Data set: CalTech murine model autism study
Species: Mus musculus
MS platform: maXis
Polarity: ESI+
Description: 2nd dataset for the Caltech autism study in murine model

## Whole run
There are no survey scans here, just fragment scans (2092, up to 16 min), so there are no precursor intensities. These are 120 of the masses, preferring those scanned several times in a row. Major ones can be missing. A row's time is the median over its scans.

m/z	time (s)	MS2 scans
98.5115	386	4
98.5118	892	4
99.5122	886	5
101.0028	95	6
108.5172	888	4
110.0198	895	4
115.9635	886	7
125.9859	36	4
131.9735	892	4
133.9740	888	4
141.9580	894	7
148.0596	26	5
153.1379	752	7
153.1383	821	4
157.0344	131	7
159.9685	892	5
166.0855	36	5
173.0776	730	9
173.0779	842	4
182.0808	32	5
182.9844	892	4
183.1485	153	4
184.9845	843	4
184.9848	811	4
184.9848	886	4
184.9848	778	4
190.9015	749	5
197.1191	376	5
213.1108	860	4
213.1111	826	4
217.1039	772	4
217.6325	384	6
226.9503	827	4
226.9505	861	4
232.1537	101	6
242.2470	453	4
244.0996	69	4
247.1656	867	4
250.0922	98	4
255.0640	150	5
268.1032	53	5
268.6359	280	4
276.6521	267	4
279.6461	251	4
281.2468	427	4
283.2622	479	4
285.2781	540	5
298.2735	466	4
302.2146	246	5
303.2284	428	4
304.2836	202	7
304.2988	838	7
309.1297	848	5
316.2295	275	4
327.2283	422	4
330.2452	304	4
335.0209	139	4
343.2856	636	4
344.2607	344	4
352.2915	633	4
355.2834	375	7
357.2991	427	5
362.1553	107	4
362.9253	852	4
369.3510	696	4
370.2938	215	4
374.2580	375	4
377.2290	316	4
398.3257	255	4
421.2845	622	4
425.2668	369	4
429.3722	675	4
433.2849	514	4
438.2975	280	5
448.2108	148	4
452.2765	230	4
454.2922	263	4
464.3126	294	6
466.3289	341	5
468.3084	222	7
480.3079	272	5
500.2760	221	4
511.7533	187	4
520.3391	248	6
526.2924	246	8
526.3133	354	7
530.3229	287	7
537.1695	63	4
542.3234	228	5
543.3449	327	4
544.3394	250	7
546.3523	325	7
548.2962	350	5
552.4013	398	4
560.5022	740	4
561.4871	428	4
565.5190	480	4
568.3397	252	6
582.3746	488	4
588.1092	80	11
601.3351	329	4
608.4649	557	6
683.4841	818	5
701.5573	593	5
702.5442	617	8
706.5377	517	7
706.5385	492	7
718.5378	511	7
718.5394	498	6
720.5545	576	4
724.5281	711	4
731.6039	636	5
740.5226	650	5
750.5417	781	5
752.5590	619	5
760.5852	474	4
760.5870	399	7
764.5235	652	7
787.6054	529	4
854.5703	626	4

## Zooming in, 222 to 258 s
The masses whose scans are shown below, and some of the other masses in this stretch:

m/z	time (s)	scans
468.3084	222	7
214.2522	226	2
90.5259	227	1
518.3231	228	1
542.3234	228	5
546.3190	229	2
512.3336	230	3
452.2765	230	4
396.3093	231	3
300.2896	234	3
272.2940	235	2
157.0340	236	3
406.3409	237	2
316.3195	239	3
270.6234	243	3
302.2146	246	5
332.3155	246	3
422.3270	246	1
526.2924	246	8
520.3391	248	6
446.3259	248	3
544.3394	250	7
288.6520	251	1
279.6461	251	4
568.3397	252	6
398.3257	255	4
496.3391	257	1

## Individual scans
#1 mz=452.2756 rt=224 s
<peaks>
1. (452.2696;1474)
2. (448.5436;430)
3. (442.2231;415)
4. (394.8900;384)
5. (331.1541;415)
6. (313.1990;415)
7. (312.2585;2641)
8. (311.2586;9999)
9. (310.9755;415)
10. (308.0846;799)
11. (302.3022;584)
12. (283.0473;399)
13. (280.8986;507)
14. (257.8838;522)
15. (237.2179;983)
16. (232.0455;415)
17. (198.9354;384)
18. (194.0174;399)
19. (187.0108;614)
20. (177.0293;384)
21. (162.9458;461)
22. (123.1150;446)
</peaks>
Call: Level 3: LPE 16:1 | C21H42NO7P | [M+H]+.

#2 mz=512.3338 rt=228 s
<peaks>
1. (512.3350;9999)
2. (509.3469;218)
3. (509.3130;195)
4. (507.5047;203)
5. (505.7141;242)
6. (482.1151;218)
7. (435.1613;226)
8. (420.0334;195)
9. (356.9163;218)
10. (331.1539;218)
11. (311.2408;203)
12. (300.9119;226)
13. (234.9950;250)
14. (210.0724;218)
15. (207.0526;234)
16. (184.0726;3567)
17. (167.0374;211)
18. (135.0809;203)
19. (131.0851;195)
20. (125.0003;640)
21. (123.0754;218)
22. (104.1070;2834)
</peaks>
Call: Likely formula C24H50NO8P ([M+H]+, ion C24H51NO8P+). Likely class: Glycerophospholipids.
Peaks:
- 512.3350 = C24H51NO8P+ precursor
- 184.0726 = C5H15NO4P+
- 131.0851 = C10H11+
- 125.0003 = C2H6O4P+
- 104.1070 = C5H14NO+

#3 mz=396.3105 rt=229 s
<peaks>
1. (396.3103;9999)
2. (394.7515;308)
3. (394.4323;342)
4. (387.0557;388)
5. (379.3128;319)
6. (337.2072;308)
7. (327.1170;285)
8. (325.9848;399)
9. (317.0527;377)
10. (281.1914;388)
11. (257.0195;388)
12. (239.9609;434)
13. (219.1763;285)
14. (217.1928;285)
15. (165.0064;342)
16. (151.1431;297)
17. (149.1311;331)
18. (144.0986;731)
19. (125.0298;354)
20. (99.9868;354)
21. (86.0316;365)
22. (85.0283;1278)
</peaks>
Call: Tentative composition C23H42NO4+.

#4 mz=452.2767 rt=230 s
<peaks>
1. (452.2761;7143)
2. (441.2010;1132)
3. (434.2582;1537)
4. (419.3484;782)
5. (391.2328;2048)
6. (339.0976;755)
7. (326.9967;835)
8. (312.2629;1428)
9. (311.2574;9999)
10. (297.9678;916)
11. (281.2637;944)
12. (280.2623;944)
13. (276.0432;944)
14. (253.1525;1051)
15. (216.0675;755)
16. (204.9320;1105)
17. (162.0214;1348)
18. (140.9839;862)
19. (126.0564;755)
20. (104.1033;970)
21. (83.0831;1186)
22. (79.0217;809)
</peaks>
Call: [M+H]+ of LPE 16:1, C21H42NO7P (rule-based lipid annotation).
Peaks:
- 452.2761 = C21H43NO7P+ precursor
- 311.2574 = C19H35O3+
- 280.2623 = C18H34NO+

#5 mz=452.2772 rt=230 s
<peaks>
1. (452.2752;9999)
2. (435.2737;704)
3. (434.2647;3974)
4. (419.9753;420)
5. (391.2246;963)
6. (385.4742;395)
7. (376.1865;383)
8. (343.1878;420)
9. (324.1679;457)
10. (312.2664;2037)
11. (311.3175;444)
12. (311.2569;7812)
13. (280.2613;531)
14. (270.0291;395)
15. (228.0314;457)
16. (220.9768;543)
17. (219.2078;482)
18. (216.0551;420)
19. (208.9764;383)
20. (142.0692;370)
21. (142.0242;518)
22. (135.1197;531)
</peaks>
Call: [M+H]+ of LPE 16:1, C21H42NO7P (rule-based lipid annotation).
Peaks:
- 452.2752 = C21H43NO7P+ precursor
- 434.2647 = C21H41NO6P+ loss of H2O
- 391.2246 = C19H36O6P+ loss of C2H7NO
- 343.1878 = C14H32O7P+
- 311.2569 = C19H35O3+
- 280.2613 = C18H34NO+

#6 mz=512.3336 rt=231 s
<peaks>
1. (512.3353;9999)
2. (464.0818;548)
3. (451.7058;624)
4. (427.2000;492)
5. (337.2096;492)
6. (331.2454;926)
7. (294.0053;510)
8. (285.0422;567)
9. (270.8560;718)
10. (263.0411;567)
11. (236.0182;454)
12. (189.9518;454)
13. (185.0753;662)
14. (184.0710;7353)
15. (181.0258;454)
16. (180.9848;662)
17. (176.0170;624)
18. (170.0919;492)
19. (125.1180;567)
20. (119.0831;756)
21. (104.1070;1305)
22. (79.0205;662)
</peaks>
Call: Tentative composition C24H51NO8P+.

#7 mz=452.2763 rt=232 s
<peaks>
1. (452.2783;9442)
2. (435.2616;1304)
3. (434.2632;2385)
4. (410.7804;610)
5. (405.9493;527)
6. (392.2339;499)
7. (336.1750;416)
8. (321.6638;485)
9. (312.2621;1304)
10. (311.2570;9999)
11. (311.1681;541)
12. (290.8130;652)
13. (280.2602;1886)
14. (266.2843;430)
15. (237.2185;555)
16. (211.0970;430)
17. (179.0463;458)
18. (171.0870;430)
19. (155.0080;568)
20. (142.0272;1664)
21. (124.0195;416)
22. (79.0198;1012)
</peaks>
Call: Lipid: LPE 16:1 (C21H42NO7P, [M+H]+). Double-bond position and branching are not determined.
Peaks:
- 452.2783 = C21H43NO7P+ precursor
- 434.2632 = C21H41NO6P+ loss of H2O
- 311.2570 = C19H35O3+
- 266.2843 = C18H36N+
- 179.0463 = C6H12O4P+

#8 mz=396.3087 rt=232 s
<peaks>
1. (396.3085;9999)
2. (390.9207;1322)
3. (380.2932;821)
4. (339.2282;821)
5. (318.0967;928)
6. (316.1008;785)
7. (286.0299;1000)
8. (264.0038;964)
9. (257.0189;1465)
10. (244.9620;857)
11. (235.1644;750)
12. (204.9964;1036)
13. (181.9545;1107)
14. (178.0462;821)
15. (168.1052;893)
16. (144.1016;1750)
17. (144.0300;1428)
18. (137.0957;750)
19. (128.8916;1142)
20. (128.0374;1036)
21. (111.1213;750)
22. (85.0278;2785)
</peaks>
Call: Tentative composition C23H42NO4+. A better scan would help confirm this.

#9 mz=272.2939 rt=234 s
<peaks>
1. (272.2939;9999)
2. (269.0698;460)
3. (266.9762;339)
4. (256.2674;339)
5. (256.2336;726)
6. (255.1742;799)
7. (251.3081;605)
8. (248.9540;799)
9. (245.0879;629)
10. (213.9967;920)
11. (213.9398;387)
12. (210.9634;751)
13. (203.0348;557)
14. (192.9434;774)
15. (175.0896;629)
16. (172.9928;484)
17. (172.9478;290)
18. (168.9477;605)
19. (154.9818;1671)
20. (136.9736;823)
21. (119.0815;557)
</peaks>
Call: Tentative composition C17H38NO+. Possibly formed in the source.

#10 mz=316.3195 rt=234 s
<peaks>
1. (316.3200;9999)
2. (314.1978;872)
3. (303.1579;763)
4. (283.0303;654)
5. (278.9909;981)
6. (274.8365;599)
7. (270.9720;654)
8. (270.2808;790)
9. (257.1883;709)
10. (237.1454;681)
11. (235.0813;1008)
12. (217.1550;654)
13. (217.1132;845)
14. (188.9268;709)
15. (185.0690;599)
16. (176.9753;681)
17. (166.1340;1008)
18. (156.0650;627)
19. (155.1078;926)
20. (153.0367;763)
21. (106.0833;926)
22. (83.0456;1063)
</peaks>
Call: Tentative composition C19H42NO2+. A better scan would help confirm this.

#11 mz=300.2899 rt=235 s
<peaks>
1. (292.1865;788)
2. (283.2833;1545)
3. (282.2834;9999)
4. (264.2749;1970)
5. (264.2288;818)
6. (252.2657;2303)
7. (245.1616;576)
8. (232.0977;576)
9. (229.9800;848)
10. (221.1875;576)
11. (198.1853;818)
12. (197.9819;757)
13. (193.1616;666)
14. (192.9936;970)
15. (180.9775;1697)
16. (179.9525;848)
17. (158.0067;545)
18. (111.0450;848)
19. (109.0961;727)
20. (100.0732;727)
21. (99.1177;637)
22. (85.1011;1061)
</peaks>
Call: The ion is C18H38NO2+.

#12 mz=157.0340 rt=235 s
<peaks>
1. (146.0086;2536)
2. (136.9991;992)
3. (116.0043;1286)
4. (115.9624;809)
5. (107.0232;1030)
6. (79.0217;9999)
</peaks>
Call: Tentative composition C4H13O2S2+. A better scan would help confirm this.
Peaks:
- 79.0217 = C2H7OS+ loss of C2H6OS

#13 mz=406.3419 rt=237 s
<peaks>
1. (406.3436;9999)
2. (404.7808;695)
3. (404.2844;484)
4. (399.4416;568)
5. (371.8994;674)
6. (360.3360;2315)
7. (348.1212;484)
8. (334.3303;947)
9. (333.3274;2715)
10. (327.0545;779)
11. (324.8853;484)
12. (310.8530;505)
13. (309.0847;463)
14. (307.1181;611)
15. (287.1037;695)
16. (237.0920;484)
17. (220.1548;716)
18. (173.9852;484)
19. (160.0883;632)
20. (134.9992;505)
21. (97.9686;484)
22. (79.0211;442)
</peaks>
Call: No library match. No formula scored well. Neutral losses: CH2O2 to 360.3360.

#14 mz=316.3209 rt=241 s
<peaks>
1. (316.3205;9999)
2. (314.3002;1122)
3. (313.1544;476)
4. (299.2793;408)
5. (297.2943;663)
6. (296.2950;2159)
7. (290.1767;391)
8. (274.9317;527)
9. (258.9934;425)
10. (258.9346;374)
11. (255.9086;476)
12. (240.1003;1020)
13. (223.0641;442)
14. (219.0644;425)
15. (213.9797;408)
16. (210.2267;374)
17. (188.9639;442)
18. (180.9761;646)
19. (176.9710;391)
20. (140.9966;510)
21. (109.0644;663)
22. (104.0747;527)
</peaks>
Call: Tentative composition C19H42NO2+.

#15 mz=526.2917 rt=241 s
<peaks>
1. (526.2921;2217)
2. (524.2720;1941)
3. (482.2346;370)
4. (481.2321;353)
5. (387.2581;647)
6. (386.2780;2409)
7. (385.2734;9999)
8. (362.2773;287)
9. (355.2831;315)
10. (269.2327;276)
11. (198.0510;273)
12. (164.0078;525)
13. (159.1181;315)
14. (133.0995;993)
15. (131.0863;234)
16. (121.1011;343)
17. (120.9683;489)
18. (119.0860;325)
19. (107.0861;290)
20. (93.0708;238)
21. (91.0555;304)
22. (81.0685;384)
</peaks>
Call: Lipid: LPE 22:6 (C27H44NO7P, [M+H]+).
Peaks:
- 526.2921 = C27H45NO7P+ precursor
- 385.2734 = C25H37O3+
- 120.9683 = C2H2O4P+

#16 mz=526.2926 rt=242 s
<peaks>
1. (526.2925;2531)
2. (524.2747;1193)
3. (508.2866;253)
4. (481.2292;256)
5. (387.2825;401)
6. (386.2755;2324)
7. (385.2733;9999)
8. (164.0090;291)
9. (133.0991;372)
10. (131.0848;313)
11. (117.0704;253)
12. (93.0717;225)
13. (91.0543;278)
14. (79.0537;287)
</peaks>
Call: [M+H]+ of LPE 22:6, C27H44NO7P (rule-based lipid annotation).
Peaks:
- 526.2925 = C27H45NO7P+ precursor
- 385.2733 = C25H37O3+

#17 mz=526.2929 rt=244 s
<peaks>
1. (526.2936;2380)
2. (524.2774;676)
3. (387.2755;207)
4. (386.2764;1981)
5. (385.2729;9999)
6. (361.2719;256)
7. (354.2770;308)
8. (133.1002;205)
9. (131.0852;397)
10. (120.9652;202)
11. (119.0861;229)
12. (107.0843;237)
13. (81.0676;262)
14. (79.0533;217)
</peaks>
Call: lysophosphatidylethanolamine; LPE 22:6; C27H44NO7P; [M+H]+. The chain is known only by its carbons and double bonds.
Peaks:
- 526.2936 = C27H45NO7P+ precursor
- 385.2729 = C25H37O3+

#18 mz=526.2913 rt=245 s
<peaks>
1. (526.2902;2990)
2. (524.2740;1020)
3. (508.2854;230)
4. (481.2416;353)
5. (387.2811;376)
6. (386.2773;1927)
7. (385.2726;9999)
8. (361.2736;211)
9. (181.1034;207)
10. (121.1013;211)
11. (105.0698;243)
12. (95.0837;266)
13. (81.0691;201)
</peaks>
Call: [M+H]+ of LPE 22:6, C27H44NO7P (rule-based lipid annotation). Double-bond position and branching are not determined.
Peaks:
- 526.2902 = C27H45NO7P+ precursor
- 385.2726 = C25H37O3+

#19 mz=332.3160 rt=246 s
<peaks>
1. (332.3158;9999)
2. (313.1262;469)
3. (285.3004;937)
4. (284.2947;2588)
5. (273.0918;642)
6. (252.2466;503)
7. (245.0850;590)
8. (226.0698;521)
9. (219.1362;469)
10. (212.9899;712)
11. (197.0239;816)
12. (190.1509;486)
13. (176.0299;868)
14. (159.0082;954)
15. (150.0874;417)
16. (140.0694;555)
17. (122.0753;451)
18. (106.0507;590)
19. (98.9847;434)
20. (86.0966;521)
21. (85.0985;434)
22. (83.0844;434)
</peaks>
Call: Tentative composition C19H42NO3+.

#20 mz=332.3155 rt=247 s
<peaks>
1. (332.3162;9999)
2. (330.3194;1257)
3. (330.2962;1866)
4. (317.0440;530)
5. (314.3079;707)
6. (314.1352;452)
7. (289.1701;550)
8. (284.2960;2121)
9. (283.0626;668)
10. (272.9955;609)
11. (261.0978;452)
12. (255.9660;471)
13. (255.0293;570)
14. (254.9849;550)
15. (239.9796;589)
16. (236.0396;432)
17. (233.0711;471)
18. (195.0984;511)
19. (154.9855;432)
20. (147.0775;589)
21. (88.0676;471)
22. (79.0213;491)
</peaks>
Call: Tentative composition C19H42NO3+. A better scan would help confirm this.

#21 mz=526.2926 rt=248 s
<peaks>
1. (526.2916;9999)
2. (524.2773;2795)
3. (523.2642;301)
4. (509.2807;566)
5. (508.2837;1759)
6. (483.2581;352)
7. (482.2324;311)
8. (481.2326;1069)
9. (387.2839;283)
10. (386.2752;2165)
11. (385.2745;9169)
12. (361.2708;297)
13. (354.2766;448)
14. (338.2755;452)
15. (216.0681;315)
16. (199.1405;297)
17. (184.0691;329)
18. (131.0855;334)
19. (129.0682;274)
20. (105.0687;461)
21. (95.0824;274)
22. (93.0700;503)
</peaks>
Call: Lipid: LPE 22:6 (C27H44NO7P, [M+H]+).
Peaks:
- 526.2916 = C27H45NO7P+ precursor
- 481.2326 = C25H38O7P+ loss of C2H7N
- 105.0687 = C8H9+
- 93.0700 = C7H9+

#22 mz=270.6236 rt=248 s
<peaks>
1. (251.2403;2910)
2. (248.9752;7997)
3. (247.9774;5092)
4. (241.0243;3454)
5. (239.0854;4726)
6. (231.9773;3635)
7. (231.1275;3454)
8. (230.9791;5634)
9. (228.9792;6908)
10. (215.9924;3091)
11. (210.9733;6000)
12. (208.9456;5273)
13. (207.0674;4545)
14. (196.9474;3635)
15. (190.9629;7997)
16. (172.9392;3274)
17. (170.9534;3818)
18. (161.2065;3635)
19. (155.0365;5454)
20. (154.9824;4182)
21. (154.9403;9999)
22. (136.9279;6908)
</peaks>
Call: Likely inorganic or metal-containing ion.

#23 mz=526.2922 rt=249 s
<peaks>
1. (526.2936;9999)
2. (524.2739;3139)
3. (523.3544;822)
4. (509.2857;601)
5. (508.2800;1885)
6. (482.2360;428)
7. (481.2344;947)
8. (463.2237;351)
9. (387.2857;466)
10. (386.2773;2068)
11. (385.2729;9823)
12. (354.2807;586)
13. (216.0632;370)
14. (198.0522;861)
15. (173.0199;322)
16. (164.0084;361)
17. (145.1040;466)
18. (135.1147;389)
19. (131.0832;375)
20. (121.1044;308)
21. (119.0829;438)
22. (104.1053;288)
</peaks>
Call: LPE 22:6, C27H44NO7P, [M+H]+; lysophosphatidylethanolamine by its class-specific fragments.
Peaks:
- 526.2936 = C27H45NO7P+ precursor
- 508.2800 = C27H43NO6P+ loss of H2O
- 481.2344 = C25H38O7P+ loss of C2H7N
- 387.2857 = C25H39O3+
- 385.2729 = C25H37O3+
- 198.0522 = C5H13NO5P+

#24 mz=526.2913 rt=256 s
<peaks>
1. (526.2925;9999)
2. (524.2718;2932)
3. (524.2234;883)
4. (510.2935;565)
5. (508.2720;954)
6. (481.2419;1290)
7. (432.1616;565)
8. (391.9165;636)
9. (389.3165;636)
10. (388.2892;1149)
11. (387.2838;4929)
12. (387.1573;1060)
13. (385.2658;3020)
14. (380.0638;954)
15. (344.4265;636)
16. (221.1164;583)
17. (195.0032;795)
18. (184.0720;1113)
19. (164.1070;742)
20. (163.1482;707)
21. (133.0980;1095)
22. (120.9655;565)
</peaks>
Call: Tentative composition C27H45NO7P+. A better scan would help confirm this.

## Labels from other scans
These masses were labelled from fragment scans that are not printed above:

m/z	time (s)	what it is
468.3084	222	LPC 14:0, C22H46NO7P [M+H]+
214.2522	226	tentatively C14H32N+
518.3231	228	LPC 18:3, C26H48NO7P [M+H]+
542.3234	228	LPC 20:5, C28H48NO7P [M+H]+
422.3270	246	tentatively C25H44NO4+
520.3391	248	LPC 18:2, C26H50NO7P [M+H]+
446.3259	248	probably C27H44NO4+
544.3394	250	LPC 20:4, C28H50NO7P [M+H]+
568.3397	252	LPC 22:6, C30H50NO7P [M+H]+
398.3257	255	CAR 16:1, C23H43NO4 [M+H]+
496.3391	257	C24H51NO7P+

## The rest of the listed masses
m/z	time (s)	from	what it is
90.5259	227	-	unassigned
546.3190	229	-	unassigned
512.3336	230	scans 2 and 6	probably C24H50NO8P [M+H]+
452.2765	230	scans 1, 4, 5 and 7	LPE 16:1, C21H42NO7P [M+H]+
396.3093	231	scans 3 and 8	tentatively C23H42NO4+
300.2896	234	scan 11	probably C18H38NO2+
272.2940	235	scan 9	tentatively C17H38NO+
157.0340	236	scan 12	tentatively C4H13O2S2+
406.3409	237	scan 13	unassigned
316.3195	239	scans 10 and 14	tentatively C19H42NO2+
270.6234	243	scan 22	probably an inorganic or metal-containing ion
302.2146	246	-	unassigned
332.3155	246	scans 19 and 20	tentatively C19H42NO3+
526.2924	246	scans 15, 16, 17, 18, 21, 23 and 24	LPE 22:6, C27H44NO7P [M+H]+
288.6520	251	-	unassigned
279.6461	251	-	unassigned